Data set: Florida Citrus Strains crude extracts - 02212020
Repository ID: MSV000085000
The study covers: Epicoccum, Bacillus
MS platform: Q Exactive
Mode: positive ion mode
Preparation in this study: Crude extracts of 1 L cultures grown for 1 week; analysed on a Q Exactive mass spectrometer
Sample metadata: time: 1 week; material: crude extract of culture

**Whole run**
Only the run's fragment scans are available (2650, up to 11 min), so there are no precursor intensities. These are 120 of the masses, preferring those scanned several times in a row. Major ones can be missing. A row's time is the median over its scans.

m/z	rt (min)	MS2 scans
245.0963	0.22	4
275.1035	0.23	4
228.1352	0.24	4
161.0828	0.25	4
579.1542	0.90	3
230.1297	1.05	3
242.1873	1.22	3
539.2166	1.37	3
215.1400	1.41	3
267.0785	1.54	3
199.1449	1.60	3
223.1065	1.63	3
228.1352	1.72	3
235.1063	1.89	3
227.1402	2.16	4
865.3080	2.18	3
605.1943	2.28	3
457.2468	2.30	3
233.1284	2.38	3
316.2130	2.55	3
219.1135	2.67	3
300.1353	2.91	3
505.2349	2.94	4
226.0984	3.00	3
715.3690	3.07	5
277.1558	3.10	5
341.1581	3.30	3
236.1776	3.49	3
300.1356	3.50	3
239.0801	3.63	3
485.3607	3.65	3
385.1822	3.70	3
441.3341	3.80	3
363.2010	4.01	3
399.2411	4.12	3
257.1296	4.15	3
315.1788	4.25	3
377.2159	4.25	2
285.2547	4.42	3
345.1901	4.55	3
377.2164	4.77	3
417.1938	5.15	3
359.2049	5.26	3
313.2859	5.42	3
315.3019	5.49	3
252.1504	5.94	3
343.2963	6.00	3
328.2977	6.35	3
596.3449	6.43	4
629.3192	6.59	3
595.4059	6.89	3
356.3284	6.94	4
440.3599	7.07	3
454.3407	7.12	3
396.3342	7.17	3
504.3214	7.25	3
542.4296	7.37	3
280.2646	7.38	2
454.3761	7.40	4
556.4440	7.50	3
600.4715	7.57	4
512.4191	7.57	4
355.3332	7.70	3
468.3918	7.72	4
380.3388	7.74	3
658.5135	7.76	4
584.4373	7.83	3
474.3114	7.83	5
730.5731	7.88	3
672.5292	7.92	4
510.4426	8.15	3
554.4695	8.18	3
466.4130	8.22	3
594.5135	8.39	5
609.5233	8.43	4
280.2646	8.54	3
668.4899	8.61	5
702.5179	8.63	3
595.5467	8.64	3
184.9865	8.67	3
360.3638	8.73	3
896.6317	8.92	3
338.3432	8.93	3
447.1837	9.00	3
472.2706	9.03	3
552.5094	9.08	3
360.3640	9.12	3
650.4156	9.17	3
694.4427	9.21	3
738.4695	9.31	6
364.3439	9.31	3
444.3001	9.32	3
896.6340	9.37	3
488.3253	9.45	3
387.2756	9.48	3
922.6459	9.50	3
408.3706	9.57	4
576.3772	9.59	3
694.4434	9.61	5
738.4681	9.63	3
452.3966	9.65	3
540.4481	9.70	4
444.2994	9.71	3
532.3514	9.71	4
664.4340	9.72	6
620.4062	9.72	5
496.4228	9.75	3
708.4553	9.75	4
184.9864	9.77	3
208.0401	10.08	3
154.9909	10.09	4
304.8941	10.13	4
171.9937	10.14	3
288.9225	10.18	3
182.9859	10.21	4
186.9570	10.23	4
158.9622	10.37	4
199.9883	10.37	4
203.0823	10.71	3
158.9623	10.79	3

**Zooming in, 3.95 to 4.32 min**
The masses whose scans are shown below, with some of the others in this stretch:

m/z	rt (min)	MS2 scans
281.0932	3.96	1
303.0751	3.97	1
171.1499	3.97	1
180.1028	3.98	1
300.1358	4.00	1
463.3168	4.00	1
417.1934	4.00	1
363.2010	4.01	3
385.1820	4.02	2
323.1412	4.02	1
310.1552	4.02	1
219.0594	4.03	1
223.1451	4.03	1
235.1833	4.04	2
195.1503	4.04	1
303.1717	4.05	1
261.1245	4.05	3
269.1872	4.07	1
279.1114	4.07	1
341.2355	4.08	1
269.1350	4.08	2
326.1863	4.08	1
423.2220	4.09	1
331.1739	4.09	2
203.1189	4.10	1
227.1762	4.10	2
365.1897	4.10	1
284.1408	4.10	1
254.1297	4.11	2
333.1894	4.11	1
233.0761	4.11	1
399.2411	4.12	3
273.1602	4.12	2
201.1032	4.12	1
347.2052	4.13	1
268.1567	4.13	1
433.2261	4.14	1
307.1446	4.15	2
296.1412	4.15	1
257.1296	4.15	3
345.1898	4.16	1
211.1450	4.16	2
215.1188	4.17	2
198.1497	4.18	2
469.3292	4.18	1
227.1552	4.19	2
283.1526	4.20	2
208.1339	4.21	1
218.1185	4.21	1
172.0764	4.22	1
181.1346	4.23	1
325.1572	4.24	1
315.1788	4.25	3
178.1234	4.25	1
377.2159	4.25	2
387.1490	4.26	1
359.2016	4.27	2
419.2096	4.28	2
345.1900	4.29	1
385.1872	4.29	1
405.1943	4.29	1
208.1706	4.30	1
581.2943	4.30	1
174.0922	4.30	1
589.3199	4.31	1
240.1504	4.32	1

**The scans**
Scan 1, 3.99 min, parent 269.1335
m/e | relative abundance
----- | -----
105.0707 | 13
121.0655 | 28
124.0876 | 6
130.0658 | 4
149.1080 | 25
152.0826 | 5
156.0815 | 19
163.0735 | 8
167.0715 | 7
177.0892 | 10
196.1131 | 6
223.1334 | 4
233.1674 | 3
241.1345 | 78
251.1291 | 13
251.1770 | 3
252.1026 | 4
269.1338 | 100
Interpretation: Low-mass fragments fit 149.1080 C9H13N2+, 121.0655 C8H9O+, 105.0707 C8H9+. No formula scored well. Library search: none.

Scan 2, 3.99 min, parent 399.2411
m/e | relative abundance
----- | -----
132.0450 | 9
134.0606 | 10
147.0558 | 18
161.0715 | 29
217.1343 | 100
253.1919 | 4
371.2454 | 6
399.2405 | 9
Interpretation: Tentative formulas, best first: C22H31N4O3+ 0.77. The first would be C22H30N4O3 as [M+H]+. Assuming C22H31N4O3+: fragments: 371.2454 C21H31N4O2+, 217.1343 C13H17N2O+, 161.0715 C9H9N2O+, 147.0558 C8H7N2O+, 134.0606 C8H8NO+, 132.0450 C8H6NO+. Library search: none.

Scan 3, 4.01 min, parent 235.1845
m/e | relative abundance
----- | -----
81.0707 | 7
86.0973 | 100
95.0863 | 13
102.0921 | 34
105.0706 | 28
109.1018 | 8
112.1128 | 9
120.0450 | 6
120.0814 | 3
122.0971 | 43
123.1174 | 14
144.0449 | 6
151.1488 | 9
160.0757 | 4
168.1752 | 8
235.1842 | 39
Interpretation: Tentative formulas, best first: C11H27N2OS+ 0.84. The first would be C11H26N2OS as [M+H]+. Assuming C11H27N2OS+: fragment formulas: 168.1752 C11H22N+, 151.1488 C11H19+, 123.1174 C9H15+, 122.0971 C8H12N+, 112.1128 C7H14N+, 109.1018 C8H13+, 105.0706 C8H9+, 102.0921 C5H12NO+, 95.0863 C7H11+, 86.0973 C5H12N+, 81.0707 C6H9+. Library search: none.

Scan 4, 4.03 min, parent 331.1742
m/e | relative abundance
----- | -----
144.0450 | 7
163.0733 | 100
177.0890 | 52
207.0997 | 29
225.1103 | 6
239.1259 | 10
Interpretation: Tentative composition C12H23N6O5+. Confidence 0.78.
Peaks: 144.0450 C9H6NO+; 163.0733 C6H7N6+; 177.0890 C7H9N6+; 225.1103 C8H13N6O2+; 239.1259 C9H15N6O2+ loss of C3H8O3
Possible structures (probability): COCN(COC)c1nc(NC=O)nc(N(COC)COC)n1 as [M+H]+: 0.08; COCN(CO)c1nc(N(CO)COC)nc(N(CO)COC)n1 as [M+H-H2O]+: 0.06; COCN(CO)c1nc(N(CO)CO)nc(N(COC)COC)n1 as [M+H-H2O]+: 0.03; something else: 0.83

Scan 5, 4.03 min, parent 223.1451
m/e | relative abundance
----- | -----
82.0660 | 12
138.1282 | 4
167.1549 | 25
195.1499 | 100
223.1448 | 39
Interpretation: The ion is C12H19N2O2+. Confidence 1.00. Likely class: Carboxylic acids and derivatives.
Peaks: 82.0660 C5H8N+; 138.1282 C9H16N+ loss of C3H3NO2; 167.1549 C10H19N2+ loss of C2O2; 195.1499 C11H19N2O+ loss of CO; 223.1448 C12H19N2O2+ precursor

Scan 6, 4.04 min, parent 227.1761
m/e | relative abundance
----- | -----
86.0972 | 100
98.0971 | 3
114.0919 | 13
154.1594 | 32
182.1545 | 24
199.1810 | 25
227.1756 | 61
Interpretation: Tentatively Cyclo(L-leucyl-leucyl), CC(C)CC1NC(=O)C(CC(C)C)NC1=O or a related isomer (C12H22N2O2, [M+H]+). Confidence 0.51. Likely class: Carboxylic acids and derivatives.
Peaks: 86.0972 C5H12N+; 114.0919 C6H12NO+; 154.1594 C10H20N+ loss of C2H3NO2; 182.1545 C11H20NO+ loss of CH3NO; 199.1810 C11H23N2O+ loss of CO; 227.1756 C12H23N2O2+ precursor

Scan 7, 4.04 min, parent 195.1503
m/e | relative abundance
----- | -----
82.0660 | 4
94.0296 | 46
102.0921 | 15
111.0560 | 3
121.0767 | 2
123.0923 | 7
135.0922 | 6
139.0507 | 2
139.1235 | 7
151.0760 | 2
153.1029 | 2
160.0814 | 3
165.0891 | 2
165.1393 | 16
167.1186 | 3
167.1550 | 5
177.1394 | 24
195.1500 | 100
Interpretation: Tentative composition C11H19N2O+. Confidence 0.63.
Peaks: 82.0660 C5H8N+; 94.0296 C5H4NO+; 102.0921 C5H12NO+ loss of C6H7N; 111.0560 C5H7N2O+ loss of C6H12; 121.0767 C7H9N2+ loss of C4H10O; 123.0923 C7H11N2+ loss of C4H8O; 135.0922 C8H11N2+ loss of C3H8O; 139.1235 C8H15N2+ loss of C3H4O; 153.1029 C8H13N2O+ loss of C3H6; 165.1393 C10H17N2+ loss of CH2O; 167.1186 C9H15N2O+ loss of C2H4; 167.1550 C10H19N2+ loss of CO; 177.1394 C11H17N2+ loss of H2O; 195.1500 C11H19N2O+ precursor

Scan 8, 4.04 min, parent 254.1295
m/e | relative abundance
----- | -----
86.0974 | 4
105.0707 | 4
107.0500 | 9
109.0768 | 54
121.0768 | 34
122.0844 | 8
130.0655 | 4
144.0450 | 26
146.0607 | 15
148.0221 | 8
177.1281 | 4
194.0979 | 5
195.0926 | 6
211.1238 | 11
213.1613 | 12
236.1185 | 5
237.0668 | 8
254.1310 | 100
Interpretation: C15H16N3O+; most likely C15H15N3O as [M+H]+. No structure assigned. Confidence 0.83.
Peaks: 105.0707 C8H9+; 107.0500 C7H7O+; 109.0768 C6H9N2+; 121.0768 C7H9N2+; 122.0844 C7H10N2+•; 130.0655 C9H8N+; 144.0450 C9H6NO+; 146.0607 C9H8NO+; 194.0979 C14H12N+ loss of CH4N2O; 195.0926 C13H11N2+ loss of C2H5NO; 211.1238 C14H15N2+ loss of HNCO; 254.1310 C15H16N3O+ precursor

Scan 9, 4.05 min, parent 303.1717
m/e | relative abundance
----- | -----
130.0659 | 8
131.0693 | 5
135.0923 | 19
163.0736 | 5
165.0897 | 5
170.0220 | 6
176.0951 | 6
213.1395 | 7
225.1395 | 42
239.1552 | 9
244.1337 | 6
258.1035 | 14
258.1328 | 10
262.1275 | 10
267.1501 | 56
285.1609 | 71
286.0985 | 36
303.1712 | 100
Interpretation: C17H23N2O3+; most likely C17H22N2O3 as [M+H]+. No structure assigned. Confidence 0.90.
Peaks: 130.0659 C9H8N+; 135.0923 C8H11N2+; 213.1395 C14H17N2+ loss of C3H6O3; 225.1395 C15H17N2+ loss of C2H6O3; 239.1552 C16H19N2+ loss of CH2O2 + H2O; 244.1337 C15H18NO2+ loss of C2H5NO; 267.1501 C17H19N2O+ loss of 2 H2O; 285.1609 C17H21N2O2+ loss of H2O; 303.1712 C17H23N2O3+ precursor

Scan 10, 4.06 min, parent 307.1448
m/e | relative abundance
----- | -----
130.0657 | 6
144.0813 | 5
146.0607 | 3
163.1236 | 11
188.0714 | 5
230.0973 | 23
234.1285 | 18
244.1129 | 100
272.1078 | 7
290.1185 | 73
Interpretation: [M+H]+ of C19H18N2O2; best candidate, uncertain: O=C(O)C1Cc2c([nH]c3ccccc23)C(Cc2ccccc2)N1. Confidence 0.70.
Peaks: 130.0657 C9H8N+; 144.0813 C10H10N+; 188.0714 C11H10NO2+; 230.0973 C17H12N+ loss of C2H7NO2; 234.1285 C17H16N+ loss of C2H3NO2; 244.1129 C18H14N+ loss of CH5NO2; 272.1078 C19H14NO+ loss of H2O + NH3; 290.1185 C19H16NO2+ loss of NH3
Possible structures for C19H18N2O2 [M+H]+ (probability): O=C(O)C1Cc2c([nH]c3ccccc23)C(Cc2ccccc2)N1: 0.70; something else: 0.30

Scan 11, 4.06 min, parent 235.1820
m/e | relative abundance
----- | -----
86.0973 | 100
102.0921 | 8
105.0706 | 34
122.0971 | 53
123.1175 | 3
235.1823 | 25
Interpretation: C14H23N2O+; most likely C14H22N2O as [M+H]+. No structure assigned. Confidence 0.97. Likely class: Carboxylic acids and derivatives.
Peaks: 86.0973 C5H12N+; 102.0921 C5H12NO+; 105.0706 C8H9+; 122.0971 C8H12N+; 235.1823 C14H23N2O+ precursor

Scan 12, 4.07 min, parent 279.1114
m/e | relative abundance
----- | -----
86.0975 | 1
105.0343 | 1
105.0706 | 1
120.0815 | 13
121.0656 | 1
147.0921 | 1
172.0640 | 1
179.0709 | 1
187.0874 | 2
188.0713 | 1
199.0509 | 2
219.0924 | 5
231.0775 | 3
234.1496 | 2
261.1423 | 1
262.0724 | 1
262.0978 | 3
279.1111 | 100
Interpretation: C15H16N2NaO2+; most likely C15H16N2O2 as [M+Na]+. No structure assigned. Another ion of the same compound would help confirm this. Confidence 0.76.
Peaks: 86.0975 C5H12N+; 105.0343 C7H5O+; 105.0706 C8H9+; 120.0815 C8H10N+; 121.0656 C8H9O+; 147.0921 C9H11N2+; 187.0874 C11H11N2O+ loss of C4H5NaO; 188.0713 C11H10NO2+ loss of C4H6NNa; 199.0509 C11H7N2O2+ loss of C4H9Na; 219.0924 C15H11N2+; 279.1111 C15H16N2NaO2+ precursor

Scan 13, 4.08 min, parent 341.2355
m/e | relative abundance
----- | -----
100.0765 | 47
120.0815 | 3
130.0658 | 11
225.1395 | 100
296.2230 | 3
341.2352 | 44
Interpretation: Tentative composition C20H29N4O+. Confidence 0.61.
Peaks: 100.0765 C5H10NO+; 130.0658 C9H8N+; 225.1395 C15H17N2+; 341.2352 C20H29N4O+ precursor
Possible structures for C20H28N4O [M+H]+ (probability): terguride, CCN(CC)C(=O)NC1CC2c3cccc4[nH]cc(c34)CC2N(C)C1: 0.43; something else: 0.57

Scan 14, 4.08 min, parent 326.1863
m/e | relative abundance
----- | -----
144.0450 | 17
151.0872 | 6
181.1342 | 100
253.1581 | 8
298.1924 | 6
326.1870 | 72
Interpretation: C19H24N3O2+; most likely C19H23N3O2 as [M+H]+. No structure assigned. Confidence 0.78.
Peaks: 144.0450 C9H6NO+; 151.0872 C8H11N2O+; 181.1342 C10H17N2O+; 298.1924 C18H24N3O+ loss of CO; 326.1870 C19H24N3O2+ precursor

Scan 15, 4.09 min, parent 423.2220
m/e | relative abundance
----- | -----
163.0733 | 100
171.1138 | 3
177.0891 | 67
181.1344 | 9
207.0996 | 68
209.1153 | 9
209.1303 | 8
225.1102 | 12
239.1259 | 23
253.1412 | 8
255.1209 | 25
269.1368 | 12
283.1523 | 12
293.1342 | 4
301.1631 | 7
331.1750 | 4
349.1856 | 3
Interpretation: Tentative composition C15H31N6O8+. Confidence 0.58.
Peaks: 163.0733 C6H7N6+; 177.0891 C7H9N6+; 181.1344 C10H17N2O+; 209.1303 C11H17N2O2+; 239.1259 C8H19N2O6+; 253.1412 C9H21N2O6+; 255.1209 C8H19N2O7+; 269.1368 C9H21N2O7+; 283.1523 C10H23N2O7+
Possible structures for C15H30N6O8 [M+H]+ (probability): COCOCOCN(CO)c1nc(N(CO)COC)nc(N(COC)COC)n1: 0.15; something else: 0.85

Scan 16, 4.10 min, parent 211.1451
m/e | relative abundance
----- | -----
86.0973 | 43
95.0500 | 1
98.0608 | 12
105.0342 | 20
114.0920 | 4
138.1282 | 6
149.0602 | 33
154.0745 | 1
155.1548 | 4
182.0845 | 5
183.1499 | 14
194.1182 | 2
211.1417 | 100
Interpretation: Precursor loses CO to 183.1499. Low-mass fragments fit 155.1548 C9H19N2+, 138.1282 C9H16N+, 114.0920 C6H12NO+, 98.0608 C5H8NO+, 86.0973 C5H12N+. Often a marker: 86.0973 (leucine or isoleucine immonium); isomers are possible. No formula scored well. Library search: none.

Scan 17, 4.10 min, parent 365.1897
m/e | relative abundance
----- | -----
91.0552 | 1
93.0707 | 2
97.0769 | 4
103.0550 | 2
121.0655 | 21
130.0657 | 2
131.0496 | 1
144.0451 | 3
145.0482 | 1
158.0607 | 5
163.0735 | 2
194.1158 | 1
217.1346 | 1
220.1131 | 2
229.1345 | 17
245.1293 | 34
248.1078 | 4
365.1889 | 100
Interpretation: Low-mass fragments fit 130.0657 C9H8N+, 121.0655 C8H9O+, 103.0550 C8H7+, 97.0769 C5H9N2+, 93.0707 C7H9+. No formula scored well. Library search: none.

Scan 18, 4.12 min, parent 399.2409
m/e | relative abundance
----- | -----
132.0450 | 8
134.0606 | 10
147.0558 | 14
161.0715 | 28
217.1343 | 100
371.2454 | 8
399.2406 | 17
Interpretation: Tentative formulas, best first: C22H31N4O3+ 0.89. The first would be C22H30N4O3 as [M+H]+. Assuming C22H31N4O3+: assigned product ions: 371.2454 C21H31N4O2+, 217.1343 C13H17N2O+, 161.0715 C9H9N2O+, 147.0558 C8H7N2O+, 134.0606 C8H8NO+, 132.0450 C8H6NO+. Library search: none.

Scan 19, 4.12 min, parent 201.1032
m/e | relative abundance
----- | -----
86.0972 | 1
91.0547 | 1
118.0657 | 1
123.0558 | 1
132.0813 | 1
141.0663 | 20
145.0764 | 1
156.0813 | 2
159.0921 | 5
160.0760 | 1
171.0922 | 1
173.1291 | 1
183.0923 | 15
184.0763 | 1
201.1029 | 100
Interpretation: The ion is C12H13N2O+. Confidence 0.98.
Peaks: 118.0657 C8H8N+ loss of C4H5NO; 132.0813 C9H10N+ loss of C3H3NO; 156.0813 C11H10N+ loss of CH3NO; 159.0921 C10H11N2+ loss of C2H2O; 171.0922 C11H11N2+ loss of CH2O; 183.0923 C12H11N2+ loss of H2O; 184.0763 C12H10NO+ loss of NH3; 201.1029 C12H13N2O+ precursor

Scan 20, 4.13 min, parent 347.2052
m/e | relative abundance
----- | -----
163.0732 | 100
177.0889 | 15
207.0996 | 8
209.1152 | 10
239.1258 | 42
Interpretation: [M+H]+ of C13H26N6O5; best candidate, uncertain: COCNc1nc(N(COC)COC)nc(N(COC)COC)n1. Confidence 0.69. Likely class: Triazines.
Peaks: 207.0996 C7H15N2O5+; 209.1152 C7H17N2O5+
Possible structures for C13H26N6O5 [M+H]+ (probability): COCNc1nc(N(COC)COC)nc(N(COC)COC)n1: 0.69; something else: 0.31

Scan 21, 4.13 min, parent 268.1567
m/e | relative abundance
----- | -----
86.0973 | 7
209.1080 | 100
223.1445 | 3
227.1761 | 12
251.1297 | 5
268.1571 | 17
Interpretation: [M+H]+ of C15H17N5; best candidate, uncertain: 2-[3-(9H-pyrido[3,4-b]indol-1-yl)propyl]guanidine, NC(N)=NCCCc1nccc2c1[nH]c1ccccc12. Confidence 0.50.
Peaks: 86.0973 C5H12N+; 209.1080 C14H13N2+ loss of CH5N3; 251.1297 C15H15N4+ loss of NH3; 268.1571 C15H18N5+ precursor
Possible structures for C15H17N5 [M+H]+ (probability): 2-[3-(9H-pyrido[3,4-b]indol-1-yl)propyl]guanidine, NC(N)=NCCCc1nccc2c1[nH]c1ccccc12: 0.50; 6,6-dimethyl-1-naphthalen-2-yl-1,3,5-triazine-2,4-diamine, CC1(C)N=C(N)N=C(N)N1c1ccc2ccccc2c1: 0.06; something else: 0.44

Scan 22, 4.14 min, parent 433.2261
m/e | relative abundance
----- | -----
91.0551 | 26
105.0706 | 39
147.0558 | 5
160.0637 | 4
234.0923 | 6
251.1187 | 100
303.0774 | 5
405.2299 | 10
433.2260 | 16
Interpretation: Tentative composition C25H29N4O3+. Confidence 0.75.
Peaks: 91.0551 C7H7+; 105.0706 C8H9+; 147.0558 C8H7N2O+; 234.0923 C16H12NO+; 251.1187 C16H15N2O+; 303.0774 C18H11N2O3+; 405.2299 C24H29N4O2+ loss of CO; 433.2260 C25H29N4O3+ precursor

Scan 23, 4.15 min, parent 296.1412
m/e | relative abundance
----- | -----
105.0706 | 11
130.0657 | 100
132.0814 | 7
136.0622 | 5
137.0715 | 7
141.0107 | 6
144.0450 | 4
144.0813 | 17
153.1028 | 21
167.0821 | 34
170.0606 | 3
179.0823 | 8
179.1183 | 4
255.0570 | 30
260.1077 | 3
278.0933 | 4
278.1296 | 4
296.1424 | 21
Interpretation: Tentative composition C17H18N3O2+. Confidence 0.67.
Peaks: 105.0706 C8H9+; 130.0657 C9H8N+; 132.0814 C9H10N+; 137.0715 C7H9N2O+; 144.0813 C10H10N+; 153.1028 C8H13N2O+; 167.0821 C8H11N2O2+; 179.0823 C9H11N2O2+; 278.1296 C17H16N3O+ loss of H2O; 296.1424 C17H18N3O2+ precursor

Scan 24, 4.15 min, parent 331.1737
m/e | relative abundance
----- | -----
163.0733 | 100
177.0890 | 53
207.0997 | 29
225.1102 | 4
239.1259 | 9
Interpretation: Tentative composition C12H23N6O5+. Confidence 0.78.
Peaks: 163.0733 C6H7N6+; 177.0890 C7H9N6+; 207.0997 C7H15N2O5+; 225.1102 C8H13N6O2+; 239.1259 C9H15N6O2+ loss of C3H8O3
Possible structures (probability): COCN(COC)c1nc(NC=O)nc(N(COC)COC)n1 as [M+H]+: 0.08; COCN(CO)c1nc(N(CO)COC)nc(N(CO)COC)n1 as [M+H-H2O]+: 0.06; COCN(CO)c1nc(N(CO)CO)nc(N(COC)COC)n1 as [M+H-H2O]+: 0.03; something else: 0.83

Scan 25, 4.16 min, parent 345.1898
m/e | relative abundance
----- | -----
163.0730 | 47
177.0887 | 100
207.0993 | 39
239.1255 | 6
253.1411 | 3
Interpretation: Tentative composition C13H25N6O5+. Another ion of the same compound would help confirm this. Confidence 0.80.
Peaks: 207.0993 C7H15N2O5+; 239.1255 C9H15N6O2+

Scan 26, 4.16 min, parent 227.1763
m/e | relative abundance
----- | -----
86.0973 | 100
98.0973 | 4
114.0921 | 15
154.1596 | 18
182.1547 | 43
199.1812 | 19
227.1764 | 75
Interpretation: Tentatively Cyclo(L-leucyl-leucyl), CC(C)CC1NC(=O)C(CC(C)C)NC1=O or a related isomer (C12H22N2O2, [M+H]+). Confidence 0.51. Likely class: Carboxylic acids and derivatives.
Peaks: 86.0973 C5H12N+; 98.0973 C6H12N+; 114.0921 C6H12NO+; 154.1596 C10H20N+ loss of C2H3NO2; 182.1547 C11H20NO+ loss of CH3NO; 199.1812 C11H23N2O+ loss of CO; 227.1764 C12H23N2O2+ precursor

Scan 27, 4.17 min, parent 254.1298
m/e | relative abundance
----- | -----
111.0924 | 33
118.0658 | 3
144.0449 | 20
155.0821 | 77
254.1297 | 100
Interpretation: C15H16N3O+; most likely C15H15N3O as [M+H]+. No structure assigned.

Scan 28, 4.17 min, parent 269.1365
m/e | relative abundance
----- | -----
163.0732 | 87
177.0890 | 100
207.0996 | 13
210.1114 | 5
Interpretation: No formula scored well. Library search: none.

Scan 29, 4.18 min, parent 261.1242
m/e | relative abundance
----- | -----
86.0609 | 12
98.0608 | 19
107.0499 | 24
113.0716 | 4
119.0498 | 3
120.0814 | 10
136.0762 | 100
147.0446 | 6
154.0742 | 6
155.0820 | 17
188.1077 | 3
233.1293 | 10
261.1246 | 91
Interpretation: Formula C14H16N2O3, ion [M+H]+. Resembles cyclo(tyrosyl-prolyl) (O=C1NC(Cc2ccc(O)cc2)C(=O)N2CCCC12) but not peak for peak; possibly an isomer. Class: Organic acids and derivatives / Carboxylic acids and derivatives.
Peaks: 98.0608 C5H8NO+; 107.0499 C7H7O+; 113.0716 C5H9N2O+; 119.0498 C8H7O+; 136.0762 C8H10NO+; 147.0446 C9H7O2+; 155.0820 C7H11N2O2+; 188.1077 C12H14NO+ loss of C2H3NO2; 233.1293 C13H17N2O2+ loss of CO; 261.1246 C14H17N2O3+ precursor

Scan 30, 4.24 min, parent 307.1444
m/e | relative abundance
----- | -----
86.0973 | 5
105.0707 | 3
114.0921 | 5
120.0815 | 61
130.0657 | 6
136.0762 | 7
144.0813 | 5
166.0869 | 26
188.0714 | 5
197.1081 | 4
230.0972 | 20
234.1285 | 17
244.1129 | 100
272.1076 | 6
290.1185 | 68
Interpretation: [M+H]+ of C19H18N2O2; best candidate, uncertain: O=C(O)C1Cc2c([nH]c3ccccc23)C(Cc2ccccc2)N1. Confidence 0.67.
Peaks: 86.0973 C5H12N+; 114.0921 C6H12NO+; 120.0815 C8H10N+; 130.0657 C9H8N+; 136.0762 C8H10NO+; 144.0813 C10H10N+; 166.0869 C9H12NO2+; 188.0714 C11H10NO2+; 230.0972 C17H12N+ loss of C2H7NO2; 234.1285 C17H16N+ loss of C2H3NO2; 244.1129 C18H14N+ loss of CH5NO2; 272.1076 C19H14NO+ loss of H2O + NH3; 290.1185 C19H16NO2+ loss of NH3
Possible structures for C19H18N2O2 [M+H]+ (probability): O=C(O)C1Cc2c([nH]c3ccccc23)C(Cc2ccccc2)N1: 0.67; something else: 0.33

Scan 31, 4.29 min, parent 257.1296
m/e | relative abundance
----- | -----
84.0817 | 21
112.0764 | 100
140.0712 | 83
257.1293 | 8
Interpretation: This mass peaks at the same time as that of scan 12, and together they fit one molecule, C15H16N2O2, as [M+Na]+ there and [M+H]+ here. The ion is then C15H17N2O2+.
Peaks: 84.0817 C5H10N+; 112.0764 C6H10NO+; 140.0712 C7H10NO2+; 257.1293 C15H17N2O2+ precursor

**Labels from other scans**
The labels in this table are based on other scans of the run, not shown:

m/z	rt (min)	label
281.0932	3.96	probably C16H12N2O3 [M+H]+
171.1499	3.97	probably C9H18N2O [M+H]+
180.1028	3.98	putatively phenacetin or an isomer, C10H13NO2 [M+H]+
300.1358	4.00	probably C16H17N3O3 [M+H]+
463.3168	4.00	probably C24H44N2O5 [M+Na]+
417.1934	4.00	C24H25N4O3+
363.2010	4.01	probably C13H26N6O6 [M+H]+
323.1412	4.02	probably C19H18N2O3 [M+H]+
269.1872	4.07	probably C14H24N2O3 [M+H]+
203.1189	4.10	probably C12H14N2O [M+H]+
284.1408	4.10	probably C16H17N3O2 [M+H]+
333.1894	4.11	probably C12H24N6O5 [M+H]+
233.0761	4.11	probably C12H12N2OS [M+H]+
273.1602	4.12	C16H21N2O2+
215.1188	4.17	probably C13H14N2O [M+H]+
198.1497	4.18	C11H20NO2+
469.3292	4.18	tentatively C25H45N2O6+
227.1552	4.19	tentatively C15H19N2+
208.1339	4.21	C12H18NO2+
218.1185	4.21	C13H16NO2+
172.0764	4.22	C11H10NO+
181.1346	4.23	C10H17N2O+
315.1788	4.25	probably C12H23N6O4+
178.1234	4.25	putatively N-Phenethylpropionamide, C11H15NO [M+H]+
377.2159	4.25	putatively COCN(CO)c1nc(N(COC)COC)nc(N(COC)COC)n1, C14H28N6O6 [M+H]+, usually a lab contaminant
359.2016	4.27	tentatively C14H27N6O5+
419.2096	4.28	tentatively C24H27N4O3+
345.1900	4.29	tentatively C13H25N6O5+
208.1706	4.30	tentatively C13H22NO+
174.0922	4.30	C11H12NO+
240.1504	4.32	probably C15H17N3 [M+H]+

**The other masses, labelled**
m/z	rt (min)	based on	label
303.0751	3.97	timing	probably [M+Na]+ of the molecule that gives 281.0932 (C16H12N2O3)
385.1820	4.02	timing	probably [M+Na]+ of the molecule that gives 363.2010 (C13H26N6O6)
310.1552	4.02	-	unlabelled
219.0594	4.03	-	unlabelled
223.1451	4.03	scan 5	C12H19N2O2+
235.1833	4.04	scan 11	probably C14H22N2O [M+H]+
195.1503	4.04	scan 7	tentatively C11H19N2O+
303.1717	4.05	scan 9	probably C17H22N2O3 [M+H]+
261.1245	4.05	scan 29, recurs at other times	tentatively cyclo(tyrosyl-prolyl) or an isomer, C14H16N2O3 [M+H]+ (perhaps background, or a peak's tail)
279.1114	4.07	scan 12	probably C15H16N2O2 [M+Na]+
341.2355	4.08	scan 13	tentatively C20H29N4O+
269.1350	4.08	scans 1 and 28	unlabelled
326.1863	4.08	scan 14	probably C19H23N3O2 [M+H]+
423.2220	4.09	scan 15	tentatively C15H31N6O8+
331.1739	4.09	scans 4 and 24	tentatively C12H23N6O5+
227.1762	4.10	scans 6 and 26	tentatively Cyclo(L-leucyl-leucyl) or an isomer, C12H22N2O2 [M+H]+
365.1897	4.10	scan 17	unlabelled
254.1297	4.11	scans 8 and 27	probably C15H15N3O [M+H]+
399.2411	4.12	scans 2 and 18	unlabelled
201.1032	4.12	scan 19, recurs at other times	C12H13N2O+ (perhaps background, or a peak's tail)
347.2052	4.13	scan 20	tentatively COCNc1nc(N(COC)COC)nc(N(COC)COC)n1, C13H26N6O5 [M+H]+, usually a lab contaminant
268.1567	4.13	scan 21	tentatively 2-[3-(9H-pyrido[3,4-b]indol-1-yl)propyl]guanidine, C15H17N5 [M+H]+
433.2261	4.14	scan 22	tentatively C25H29N4O3+
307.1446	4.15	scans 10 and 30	tentatively O=C(O)C1Cc2c([nH]c3ccccc23)C(Cc2ccccc2)N1, C19H18N2O2 [M+H]+
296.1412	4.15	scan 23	tentatively C17H18N3O2+
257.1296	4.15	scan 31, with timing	probably [M+H]+ of the molecule that gives 279.1114 (C15H16N2O2)
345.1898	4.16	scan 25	tentatively C13H25N6O5+
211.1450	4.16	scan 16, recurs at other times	unlabelled (perhaps background, or a peak's tail)
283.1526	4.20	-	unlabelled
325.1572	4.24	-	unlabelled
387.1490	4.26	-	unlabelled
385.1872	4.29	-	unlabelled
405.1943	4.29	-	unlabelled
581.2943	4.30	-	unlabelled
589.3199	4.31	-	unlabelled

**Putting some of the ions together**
- At 3.96 min, 2 masses probably come from one molecule, C16H12N2O3: 281.0932 [M+H]+ and 303.0751 [M+Na]+.
- At 4.01 min, 2 masses probably come from one molecule, C13H26N6O6: 363.2010 [M+H]+ and 385.1820 [M+Na]+.
- At 4.07 min, 2 masses probably come from one molecule, C15H16N2O2: 279.1114 [M+Na]+ and 257.1296 [M+H]+.